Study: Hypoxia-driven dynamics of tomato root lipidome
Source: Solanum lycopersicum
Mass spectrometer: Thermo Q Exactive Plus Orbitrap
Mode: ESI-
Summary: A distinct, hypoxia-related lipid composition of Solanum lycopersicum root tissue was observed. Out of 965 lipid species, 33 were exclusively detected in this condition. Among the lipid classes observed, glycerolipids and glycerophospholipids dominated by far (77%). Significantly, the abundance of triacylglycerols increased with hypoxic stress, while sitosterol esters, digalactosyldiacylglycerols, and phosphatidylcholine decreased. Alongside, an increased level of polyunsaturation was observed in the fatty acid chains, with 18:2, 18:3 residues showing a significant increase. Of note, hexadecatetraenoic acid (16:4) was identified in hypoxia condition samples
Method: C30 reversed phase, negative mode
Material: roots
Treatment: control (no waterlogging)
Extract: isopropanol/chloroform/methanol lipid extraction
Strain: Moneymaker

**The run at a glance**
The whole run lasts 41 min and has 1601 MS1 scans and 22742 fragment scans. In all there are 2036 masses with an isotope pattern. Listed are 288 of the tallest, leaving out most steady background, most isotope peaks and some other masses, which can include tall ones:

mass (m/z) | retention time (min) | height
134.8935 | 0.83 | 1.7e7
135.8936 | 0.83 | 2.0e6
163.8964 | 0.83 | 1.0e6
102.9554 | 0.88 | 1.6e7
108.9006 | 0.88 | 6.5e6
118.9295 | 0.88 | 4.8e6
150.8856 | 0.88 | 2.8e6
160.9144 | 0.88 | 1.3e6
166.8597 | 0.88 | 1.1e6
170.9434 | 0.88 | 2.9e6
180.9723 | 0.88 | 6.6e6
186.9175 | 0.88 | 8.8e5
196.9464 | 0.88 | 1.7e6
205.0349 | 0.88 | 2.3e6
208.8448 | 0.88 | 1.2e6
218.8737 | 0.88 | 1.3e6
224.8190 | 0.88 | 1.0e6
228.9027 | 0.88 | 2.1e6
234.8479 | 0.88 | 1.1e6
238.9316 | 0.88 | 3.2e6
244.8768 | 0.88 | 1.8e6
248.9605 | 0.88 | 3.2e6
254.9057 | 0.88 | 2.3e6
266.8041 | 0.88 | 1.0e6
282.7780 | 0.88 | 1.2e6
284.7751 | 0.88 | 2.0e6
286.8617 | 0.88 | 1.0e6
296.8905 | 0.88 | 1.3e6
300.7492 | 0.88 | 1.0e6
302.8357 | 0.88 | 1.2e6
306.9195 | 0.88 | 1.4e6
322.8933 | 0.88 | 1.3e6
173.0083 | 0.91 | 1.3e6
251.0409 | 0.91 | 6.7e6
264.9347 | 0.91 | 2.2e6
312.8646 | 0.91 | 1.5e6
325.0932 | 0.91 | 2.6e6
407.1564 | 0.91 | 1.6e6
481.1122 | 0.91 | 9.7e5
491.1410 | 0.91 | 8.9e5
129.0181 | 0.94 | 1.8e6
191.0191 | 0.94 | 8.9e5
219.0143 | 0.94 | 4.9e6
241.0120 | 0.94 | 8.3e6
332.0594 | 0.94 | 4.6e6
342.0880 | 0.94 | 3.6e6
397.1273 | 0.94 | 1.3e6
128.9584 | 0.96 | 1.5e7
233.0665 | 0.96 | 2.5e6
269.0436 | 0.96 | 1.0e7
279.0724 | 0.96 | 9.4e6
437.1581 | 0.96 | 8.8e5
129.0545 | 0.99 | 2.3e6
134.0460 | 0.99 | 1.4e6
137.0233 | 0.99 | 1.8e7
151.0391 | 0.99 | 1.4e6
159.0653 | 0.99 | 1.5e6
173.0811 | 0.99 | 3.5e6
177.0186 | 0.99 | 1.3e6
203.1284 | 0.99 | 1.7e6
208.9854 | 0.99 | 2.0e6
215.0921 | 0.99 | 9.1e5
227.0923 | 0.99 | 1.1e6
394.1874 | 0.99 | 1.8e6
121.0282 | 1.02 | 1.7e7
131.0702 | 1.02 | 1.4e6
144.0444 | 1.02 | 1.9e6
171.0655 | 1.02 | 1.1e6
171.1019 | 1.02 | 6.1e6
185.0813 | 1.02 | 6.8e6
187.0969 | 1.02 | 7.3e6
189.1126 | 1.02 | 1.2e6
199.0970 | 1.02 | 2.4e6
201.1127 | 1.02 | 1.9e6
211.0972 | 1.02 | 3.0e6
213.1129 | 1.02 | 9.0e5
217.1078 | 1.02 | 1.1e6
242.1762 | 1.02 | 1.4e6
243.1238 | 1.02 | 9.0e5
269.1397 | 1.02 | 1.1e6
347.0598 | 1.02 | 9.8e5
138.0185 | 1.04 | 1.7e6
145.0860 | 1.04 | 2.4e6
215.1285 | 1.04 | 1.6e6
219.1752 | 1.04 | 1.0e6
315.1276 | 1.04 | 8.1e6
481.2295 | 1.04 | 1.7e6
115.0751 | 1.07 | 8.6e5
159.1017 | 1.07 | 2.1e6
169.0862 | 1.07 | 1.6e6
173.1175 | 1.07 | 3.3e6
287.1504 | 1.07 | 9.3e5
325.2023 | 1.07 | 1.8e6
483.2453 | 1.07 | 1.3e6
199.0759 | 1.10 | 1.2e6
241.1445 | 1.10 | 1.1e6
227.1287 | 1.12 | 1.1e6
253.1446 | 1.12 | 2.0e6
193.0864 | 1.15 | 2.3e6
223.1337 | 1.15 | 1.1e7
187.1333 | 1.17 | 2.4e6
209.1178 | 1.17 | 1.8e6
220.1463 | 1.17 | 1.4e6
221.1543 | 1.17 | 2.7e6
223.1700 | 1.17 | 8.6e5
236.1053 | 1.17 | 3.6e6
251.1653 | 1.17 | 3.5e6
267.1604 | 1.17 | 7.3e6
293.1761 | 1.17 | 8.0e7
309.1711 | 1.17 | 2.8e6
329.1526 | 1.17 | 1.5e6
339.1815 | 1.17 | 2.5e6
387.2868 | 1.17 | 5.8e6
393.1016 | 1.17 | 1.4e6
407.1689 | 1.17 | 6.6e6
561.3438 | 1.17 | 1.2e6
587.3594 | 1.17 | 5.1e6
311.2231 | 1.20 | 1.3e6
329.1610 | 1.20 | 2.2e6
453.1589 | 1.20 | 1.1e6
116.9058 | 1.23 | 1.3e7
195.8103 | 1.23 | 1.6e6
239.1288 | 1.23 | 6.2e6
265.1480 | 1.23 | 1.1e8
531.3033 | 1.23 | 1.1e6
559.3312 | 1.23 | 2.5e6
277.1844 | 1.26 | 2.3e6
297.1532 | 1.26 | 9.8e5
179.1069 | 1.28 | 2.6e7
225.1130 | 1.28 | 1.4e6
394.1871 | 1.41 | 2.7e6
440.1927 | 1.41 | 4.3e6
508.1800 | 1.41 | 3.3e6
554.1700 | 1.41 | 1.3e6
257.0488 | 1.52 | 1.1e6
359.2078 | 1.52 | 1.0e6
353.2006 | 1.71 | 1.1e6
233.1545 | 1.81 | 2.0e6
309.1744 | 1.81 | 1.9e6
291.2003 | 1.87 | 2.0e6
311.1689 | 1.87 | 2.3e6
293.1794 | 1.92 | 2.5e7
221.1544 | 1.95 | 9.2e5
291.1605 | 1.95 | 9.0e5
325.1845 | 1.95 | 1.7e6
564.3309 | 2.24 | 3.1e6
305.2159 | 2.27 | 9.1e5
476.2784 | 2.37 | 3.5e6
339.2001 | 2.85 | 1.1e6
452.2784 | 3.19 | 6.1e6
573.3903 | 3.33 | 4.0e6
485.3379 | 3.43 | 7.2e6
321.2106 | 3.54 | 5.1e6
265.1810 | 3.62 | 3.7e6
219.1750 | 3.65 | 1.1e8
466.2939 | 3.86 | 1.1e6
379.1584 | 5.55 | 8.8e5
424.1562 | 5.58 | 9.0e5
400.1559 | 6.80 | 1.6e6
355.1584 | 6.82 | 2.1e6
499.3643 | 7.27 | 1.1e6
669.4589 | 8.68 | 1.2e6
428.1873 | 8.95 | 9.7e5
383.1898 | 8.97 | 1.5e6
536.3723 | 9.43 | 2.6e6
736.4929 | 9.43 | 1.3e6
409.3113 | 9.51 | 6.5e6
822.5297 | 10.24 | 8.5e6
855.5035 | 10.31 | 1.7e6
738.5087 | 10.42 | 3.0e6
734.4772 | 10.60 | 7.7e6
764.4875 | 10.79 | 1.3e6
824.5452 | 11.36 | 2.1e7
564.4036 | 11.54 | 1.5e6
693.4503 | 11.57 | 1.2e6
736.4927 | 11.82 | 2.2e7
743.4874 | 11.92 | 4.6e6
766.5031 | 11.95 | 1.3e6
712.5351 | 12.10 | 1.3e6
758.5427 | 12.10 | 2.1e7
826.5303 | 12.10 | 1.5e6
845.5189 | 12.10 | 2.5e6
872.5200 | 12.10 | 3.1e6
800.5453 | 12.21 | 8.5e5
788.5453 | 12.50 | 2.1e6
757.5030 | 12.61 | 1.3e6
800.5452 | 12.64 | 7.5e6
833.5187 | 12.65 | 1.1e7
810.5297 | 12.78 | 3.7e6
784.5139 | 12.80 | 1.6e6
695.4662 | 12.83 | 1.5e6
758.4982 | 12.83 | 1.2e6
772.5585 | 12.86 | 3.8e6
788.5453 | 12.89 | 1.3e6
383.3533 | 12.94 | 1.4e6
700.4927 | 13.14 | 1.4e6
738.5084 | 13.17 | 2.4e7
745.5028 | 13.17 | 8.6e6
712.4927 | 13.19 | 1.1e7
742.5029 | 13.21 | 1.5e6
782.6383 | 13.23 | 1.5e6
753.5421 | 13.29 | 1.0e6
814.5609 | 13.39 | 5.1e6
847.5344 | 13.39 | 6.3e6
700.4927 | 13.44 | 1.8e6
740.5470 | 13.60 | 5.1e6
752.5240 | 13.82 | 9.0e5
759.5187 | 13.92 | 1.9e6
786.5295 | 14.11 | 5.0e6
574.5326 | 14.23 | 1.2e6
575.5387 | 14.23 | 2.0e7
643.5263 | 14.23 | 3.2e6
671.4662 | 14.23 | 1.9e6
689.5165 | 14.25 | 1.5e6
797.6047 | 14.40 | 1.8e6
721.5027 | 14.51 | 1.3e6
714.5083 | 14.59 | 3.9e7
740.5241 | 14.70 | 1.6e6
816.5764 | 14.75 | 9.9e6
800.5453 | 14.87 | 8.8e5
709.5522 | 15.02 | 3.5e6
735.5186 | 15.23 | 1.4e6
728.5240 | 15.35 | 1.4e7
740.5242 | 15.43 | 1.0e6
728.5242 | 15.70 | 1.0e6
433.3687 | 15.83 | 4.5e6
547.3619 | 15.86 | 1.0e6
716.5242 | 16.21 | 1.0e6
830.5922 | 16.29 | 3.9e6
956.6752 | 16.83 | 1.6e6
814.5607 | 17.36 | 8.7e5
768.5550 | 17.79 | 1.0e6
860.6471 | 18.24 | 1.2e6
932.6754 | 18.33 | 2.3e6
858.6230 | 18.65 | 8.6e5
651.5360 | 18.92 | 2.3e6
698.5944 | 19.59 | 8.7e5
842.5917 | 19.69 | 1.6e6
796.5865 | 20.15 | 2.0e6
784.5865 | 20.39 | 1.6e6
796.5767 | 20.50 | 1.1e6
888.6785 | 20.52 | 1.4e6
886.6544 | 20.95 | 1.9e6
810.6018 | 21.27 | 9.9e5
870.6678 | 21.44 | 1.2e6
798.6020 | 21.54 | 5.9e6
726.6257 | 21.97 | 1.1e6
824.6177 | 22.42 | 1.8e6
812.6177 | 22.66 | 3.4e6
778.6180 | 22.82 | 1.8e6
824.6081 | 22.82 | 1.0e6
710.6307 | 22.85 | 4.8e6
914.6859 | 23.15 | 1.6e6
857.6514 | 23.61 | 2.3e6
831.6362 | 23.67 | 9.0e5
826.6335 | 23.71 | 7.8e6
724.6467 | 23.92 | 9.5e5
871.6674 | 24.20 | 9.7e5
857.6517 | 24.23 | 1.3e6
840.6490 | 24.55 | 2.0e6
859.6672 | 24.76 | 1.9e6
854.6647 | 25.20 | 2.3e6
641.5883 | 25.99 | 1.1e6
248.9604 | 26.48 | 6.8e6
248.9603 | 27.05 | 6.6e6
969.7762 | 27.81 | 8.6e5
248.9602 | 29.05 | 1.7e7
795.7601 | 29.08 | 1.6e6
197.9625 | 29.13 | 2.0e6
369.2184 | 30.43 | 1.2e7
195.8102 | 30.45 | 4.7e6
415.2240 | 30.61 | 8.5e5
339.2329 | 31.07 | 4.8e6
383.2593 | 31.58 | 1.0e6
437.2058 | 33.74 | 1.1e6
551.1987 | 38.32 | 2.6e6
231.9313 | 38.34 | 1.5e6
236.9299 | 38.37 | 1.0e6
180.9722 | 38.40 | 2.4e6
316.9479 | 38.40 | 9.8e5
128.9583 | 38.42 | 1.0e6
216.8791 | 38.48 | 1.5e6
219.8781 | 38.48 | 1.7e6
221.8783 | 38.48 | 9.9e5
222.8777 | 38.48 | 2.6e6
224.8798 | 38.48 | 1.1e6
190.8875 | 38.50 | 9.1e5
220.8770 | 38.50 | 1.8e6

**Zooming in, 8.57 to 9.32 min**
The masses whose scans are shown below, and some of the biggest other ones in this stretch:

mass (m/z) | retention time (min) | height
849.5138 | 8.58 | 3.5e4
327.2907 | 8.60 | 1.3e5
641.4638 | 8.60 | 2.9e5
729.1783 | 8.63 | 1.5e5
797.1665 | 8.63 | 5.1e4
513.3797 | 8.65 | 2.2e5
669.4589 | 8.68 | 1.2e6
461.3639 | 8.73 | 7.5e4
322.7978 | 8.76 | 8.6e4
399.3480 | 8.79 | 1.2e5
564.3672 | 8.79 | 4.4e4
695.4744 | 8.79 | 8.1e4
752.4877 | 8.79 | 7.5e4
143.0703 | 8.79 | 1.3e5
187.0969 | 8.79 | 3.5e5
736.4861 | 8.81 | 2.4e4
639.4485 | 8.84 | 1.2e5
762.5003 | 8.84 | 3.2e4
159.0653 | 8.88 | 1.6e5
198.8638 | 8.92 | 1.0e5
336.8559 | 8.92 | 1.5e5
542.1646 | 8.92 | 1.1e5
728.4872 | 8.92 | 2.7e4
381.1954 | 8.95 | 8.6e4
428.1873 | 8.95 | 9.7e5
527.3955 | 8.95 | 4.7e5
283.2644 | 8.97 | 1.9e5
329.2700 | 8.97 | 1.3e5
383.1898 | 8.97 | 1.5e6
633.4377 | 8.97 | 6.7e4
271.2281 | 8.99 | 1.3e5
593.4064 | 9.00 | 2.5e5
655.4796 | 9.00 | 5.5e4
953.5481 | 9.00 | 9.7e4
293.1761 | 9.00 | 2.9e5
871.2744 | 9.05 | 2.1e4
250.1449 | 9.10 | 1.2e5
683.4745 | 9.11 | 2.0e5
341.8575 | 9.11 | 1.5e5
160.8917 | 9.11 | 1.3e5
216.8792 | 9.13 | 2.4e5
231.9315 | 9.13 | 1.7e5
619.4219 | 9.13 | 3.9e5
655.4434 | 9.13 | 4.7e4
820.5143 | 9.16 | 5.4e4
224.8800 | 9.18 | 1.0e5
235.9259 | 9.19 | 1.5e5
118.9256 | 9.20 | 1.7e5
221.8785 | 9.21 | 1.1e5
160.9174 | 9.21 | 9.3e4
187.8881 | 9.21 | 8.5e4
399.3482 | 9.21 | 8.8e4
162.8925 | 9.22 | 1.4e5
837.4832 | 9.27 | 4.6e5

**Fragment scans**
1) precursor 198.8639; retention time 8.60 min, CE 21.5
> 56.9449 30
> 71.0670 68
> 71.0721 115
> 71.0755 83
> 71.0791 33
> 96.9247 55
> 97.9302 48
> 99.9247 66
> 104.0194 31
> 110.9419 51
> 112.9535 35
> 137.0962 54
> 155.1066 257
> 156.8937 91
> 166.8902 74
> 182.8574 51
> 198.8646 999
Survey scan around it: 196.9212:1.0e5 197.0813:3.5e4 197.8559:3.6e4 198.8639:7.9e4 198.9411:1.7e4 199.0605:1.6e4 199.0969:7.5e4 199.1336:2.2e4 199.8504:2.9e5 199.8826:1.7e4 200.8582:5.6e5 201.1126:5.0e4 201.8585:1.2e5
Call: Reads as inorganic or metal-containing ion. The spectrum may be mixed.

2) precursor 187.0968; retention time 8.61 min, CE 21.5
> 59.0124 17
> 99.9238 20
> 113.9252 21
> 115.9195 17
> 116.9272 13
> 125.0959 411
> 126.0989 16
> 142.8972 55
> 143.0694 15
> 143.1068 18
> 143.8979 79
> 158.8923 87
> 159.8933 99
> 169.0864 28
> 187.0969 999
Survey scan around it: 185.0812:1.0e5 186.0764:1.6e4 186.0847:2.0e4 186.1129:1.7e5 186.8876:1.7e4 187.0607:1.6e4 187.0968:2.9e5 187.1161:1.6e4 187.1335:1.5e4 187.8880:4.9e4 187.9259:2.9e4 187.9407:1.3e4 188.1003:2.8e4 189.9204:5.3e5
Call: Reads as inorganic or metal-containing ion. A better scan would help confirm this.

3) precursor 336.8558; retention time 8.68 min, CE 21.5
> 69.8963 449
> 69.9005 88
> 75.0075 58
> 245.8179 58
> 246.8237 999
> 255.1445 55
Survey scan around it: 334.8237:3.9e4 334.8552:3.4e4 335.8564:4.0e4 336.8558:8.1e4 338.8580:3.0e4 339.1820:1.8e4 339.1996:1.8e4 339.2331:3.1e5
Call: Reads as inorganic or metal-containing ion. A better scan would help confirm this.

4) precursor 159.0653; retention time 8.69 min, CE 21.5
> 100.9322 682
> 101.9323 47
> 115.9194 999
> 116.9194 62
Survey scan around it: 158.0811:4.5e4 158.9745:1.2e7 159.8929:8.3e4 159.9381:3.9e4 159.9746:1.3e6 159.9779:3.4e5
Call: Reads as inorganic or metal-containing ion. The spectrum may be mixed.

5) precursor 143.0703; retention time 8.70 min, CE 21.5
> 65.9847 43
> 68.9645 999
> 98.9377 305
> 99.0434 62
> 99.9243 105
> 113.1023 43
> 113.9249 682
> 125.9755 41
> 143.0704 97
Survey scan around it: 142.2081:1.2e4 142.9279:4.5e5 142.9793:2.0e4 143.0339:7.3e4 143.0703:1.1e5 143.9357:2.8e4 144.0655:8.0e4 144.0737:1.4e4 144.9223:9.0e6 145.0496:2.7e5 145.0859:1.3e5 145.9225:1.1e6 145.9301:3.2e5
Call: Reads as inorganic or metal-containing ion. A better scan would help confirm this. The spectrum may be mixed.

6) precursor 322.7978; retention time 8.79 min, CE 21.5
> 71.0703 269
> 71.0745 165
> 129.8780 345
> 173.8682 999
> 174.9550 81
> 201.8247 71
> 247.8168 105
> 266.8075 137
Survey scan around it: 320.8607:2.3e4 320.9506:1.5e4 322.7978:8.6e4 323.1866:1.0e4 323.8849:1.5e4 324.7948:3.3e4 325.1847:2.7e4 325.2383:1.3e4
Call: Reads as inorganic or metal-containing ion.

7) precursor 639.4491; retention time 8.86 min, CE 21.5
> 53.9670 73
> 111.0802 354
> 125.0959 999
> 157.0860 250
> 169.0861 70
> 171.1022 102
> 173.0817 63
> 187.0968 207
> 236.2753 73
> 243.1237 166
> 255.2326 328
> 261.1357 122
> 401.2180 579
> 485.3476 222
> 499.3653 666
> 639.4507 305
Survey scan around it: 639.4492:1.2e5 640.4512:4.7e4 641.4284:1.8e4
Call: Ion formula C36H63O9-; adduct and structure open. Likely class: Glycerolipids.

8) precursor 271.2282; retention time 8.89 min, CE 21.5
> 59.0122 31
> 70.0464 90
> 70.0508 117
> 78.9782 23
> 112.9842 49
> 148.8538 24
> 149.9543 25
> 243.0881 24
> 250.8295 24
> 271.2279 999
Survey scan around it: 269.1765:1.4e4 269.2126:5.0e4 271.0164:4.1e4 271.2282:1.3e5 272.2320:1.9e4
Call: Ion formula probably C16H31O3-. A better scan would help confirm this.

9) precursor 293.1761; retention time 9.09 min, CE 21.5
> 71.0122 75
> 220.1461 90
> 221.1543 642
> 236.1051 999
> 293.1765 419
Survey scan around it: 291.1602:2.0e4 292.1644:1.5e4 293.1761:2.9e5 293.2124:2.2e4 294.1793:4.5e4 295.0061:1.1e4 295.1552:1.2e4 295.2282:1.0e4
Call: Ion formula C17H25O4-; adduct and structure open.

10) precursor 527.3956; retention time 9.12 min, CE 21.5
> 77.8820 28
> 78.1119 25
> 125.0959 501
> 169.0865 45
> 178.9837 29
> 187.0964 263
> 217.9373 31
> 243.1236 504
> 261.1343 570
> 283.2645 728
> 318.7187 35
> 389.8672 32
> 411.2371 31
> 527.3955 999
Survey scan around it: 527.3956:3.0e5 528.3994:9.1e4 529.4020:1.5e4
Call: Ion formula C30H55O7-; adduct and structure open. Likely class: Glycerolipids.

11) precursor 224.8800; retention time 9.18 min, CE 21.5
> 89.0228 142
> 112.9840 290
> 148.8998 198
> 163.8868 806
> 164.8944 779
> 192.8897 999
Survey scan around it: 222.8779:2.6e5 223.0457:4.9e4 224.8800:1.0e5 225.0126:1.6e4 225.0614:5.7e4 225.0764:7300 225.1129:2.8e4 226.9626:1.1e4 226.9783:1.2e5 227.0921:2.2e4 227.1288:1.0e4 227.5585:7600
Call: Reads as inorganic or metal-containing ion. The spectrum may be mixed.

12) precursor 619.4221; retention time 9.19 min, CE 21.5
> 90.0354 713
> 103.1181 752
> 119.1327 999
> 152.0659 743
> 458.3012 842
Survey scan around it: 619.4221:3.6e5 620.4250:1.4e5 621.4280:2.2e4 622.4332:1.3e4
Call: Ion formula probably C36H59O8-. A better scan would help confirm this. Some main peaks are unassigned, so the spectrum may be mixed.

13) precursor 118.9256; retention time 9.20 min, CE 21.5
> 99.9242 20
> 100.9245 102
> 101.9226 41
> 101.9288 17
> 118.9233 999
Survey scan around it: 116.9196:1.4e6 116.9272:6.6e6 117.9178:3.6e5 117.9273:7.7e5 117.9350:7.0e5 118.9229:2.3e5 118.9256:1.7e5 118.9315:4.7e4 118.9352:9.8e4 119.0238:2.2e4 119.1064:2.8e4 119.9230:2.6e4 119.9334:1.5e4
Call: Reads as inorganic or metal-containing ion. The spectrum may be mixed.

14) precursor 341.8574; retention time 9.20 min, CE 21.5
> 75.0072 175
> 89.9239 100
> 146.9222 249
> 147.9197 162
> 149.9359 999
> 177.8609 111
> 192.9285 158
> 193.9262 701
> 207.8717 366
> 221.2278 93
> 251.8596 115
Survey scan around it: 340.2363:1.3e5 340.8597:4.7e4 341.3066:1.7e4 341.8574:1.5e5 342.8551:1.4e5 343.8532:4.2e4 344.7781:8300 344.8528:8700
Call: Reads as inorganic or metal-containing ion.

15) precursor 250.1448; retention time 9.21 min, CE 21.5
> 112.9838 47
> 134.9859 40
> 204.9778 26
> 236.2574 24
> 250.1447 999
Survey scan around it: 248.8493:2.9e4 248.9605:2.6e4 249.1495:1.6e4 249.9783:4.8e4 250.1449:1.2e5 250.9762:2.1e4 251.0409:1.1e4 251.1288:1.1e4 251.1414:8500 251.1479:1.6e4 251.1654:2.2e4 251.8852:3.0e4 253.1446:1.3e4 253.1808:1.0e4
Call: Reads as inorganic or metal-containing ion. A better scan would help confirm this.

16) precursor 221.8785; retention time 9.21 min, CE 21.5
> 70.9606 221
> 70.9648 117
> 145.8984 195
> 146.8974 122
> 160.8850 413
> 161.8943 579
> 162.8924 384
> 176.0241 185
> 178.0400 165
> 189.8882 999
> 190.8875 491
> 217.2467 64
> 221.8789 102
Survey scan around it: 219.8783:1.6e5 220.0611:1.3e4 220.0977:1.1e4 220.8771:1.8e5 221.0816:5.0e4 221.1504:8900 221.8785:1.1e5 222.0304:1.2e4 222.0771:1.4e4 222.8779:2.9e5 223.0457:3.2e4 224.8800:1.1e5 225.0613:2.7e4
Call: Reads as inorganic or metal-containing ion.

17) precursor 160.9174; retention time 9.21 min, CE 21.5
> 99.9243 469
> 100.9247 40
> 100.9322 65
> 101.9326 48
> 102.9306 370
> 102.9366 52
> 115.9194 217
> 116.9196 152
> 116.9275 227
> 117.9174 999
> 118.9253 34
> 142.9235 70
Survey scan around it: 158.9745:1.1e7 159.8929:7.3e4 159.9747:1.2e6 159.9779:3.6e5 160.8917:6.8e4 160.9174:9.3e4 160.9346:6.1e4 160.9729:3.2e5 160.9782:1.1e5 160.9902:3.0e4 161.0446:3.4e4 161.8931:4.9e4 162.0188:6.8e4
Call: Reads as inorganic or metal-containing ion. The spectrum may be mixed.

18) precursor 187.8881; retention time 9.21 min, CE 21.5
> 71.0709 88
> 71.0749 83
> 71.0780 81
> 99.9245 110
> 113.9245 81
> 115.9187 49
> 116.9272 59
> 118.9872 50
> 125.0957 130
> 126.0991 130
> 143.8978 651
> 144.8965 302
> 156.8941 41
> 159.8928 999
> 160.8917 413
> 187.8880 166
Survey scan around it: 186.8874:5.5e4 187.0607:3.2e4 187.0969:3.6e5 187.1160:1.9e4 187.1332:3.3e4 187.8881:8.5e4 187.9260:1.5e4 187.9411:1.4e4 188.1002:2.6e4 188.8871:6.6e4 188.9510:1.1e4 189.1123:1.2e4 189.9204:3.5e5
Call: Reads as inorganic or metal-containing ion.

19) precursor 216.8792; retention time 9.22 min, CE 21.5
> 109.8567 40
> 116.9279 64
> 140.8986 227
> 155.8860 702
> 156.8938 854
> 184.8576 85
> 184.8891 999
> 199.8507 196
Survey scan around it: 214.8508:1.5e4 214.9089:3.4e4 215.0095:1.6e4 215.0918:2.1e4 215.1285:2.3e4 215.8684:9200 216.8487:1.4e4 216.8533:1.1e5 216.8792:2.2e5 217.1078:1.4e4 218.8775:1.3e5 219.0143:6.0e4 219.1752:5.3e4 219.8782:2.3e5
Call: Reads as inorganic or metal-containing ion.

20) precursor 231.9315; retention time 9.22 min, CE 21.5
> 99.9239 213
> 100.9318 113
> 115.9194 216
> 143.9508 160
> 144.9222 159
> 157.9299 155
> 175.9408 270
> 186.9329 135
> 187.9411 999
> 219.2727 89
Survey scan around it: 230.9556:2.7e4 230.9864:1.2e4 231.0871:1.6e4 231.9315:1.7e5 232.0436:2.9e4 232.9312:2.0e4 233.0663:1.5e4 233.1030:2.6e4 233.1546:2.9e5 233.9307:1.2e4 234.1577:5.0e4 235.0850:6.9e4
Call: Reads as inorganic or metal-containing ion.

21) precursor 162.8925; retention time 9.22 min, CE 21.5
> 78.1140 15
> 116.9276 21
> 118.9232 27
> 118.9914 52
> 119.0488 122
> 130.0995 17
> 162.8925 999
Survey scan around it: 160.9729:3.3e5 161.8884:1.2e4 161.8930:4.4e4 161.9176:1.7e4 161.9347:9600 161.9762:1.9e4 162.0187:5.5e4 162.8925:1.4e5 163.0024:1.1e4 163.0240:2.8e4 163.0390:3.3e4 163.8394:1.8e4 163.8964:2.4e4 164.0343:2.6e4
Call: Reads as inorganic or metal-containing ion. A better scan would help confirm this.

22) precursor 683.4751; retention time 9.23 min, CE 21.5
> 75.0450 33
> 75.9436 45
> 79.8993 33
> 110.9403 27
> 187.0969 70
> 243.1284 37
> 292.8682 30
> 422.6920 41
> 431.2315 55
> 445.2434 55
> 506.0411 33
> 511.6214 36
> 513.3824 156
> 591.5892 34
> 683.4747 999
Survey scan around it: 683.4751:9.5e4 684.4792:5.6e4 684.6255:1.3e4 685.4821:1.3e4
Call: Ion formula probably C38H67O10-. A better scan would help confirm this.

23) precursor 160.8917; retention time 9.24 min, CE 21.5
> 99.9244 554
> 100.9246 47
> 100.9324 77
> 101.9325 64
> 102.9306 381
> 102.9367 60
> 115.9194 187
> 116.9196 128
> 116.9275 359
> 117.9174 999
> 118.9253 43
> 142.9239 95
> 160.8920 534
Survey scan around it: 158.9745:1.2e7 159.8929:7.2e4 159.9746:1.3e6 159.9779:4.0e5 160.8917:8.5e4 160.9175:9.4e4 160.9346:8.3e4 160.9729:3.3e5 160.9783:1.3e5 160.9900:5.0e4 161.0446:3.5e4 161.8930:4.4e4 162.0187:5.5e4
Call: Reads as inorganic or metal-containing ion. The spectrum may be mixed.

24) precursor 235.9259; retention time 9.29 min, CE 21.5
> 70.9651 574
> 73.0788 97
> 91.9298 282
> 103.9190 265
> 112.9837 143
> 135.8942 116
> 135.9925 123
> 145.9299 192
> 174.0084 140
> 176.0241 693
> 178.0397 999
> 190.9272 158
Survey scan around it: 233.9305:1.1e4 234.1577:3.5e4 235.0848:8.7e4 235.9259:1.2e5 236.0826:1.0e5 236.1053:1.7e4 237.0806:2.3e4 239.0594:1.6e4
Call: Reads as inorganic or metal-containing ion. A better scan would help confirm this.

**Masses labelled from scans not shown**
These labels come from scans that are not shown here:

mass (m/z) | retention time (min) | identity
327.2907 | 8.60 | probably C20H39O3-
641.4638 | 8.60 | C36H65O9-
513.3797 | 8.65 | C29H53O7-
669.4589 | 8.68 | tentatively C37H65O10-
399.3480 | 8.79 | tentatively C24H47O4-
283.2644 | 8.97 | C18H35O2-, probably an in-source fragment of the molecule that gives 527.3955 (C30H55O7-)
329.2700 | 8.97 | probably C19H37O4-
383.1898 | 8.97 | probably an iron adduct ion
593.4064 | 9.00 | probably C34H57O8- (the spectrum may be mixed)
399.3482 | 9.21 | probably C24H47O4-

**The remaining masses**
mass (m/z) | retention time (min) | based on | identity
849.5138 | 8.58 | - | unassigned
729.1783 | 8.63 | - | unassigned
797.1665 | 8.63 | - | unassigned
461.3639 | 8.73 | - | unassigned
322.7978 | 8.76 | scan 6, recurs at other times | probably an inorganic or metal-containing ion (perhaps background, or a peak's tail)
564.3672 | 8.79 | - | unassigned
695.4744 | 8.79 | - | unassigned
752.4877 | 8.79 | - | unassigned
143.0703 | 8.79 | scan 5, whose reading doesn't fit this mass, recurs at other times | unassigned (perhaps background, or a peak's tail)
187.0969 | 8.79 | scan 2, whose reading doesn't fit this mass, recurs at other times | unassigned (perhaps background, or a peak's tail)
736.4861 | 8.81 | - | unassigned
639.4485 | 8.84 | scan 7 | C36H63O9-
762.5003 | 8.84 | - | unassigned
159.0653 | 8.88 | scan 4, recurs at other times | probably an inorganic or metal-containing ion (perhaps background, or a peak's tail)
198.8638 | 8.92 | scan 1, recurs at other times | probably an inorganic or metal-containing ion (perhaps background, or a peak's tail)
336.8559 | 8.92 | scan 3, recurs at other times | probably an inorganic or metal-containing ion (perhaps background, or a peak's tail)
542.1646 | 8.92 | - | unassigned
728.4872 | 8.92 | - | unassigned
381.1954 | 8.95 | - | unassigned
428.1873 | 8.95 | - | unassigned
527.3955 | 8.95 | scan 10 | C30H55O7-
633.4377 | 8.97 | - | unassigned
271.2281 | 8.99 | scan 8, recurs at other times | tentatively C16H31O3- (perhaps background, or a peak's tail)
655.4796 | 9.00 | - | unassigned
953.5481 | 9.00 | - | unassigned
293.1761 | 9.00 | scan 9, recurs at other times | C17H25O4- (perhaps background, or a peak's tail)
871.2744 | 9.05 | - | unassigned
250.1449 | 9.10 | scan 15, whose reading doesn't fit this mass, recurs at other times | unassigned (perhaps background, or a peak's tail)
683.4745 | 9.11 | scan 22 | tentatively C38H67O10-
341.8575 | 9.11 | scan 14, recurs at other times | probably an inorganic or metal-containing ion (perhaps background, or a peak's tail)
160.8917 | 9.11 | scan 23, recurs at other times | probably an inorganic or metal-containing ion (perhaps background, or a peak's tail)
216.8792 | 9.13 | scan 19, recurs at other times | probably an inorganic or metal-containing ion (perhaps background, or a peak's tail)
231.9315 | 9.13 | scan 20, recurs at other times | probably an inorganic or metal-containing ion (perhaps background, or a peak's tail)
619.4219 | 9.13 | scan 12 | tentatively C36H59O8- (the spectrum may be mixed)
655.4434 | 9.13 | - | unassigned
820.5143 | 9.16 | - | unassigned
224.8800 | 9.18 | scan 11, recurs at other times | probably an inorganic or metal-containing ion (perhaps background, or a peak's tail)
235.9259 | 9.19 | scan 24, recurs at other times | probably an inorganic or metal-containing ion (perhaps background, or a peak's tail)
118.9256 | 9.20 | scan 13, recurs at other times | probably an inorganic or metal-containing ion (perhaps background, or a peak's tail)
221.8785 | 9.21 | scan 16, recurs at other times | probably an inorganic or metal-containing ion (perhaps background, or a peak's tail)
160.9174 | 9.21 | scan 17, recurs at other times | probably an inorganic or metal-containing ion (perhaps background, or a peak's tail)
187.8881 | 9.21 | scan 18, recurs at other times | probably an inorganic or metal-containing ion (perhaps background, or a peak's tail)
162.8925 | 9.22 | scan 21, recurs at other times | probably an inorganic or metal-containing ion (perhaps background, or a peak's tail)
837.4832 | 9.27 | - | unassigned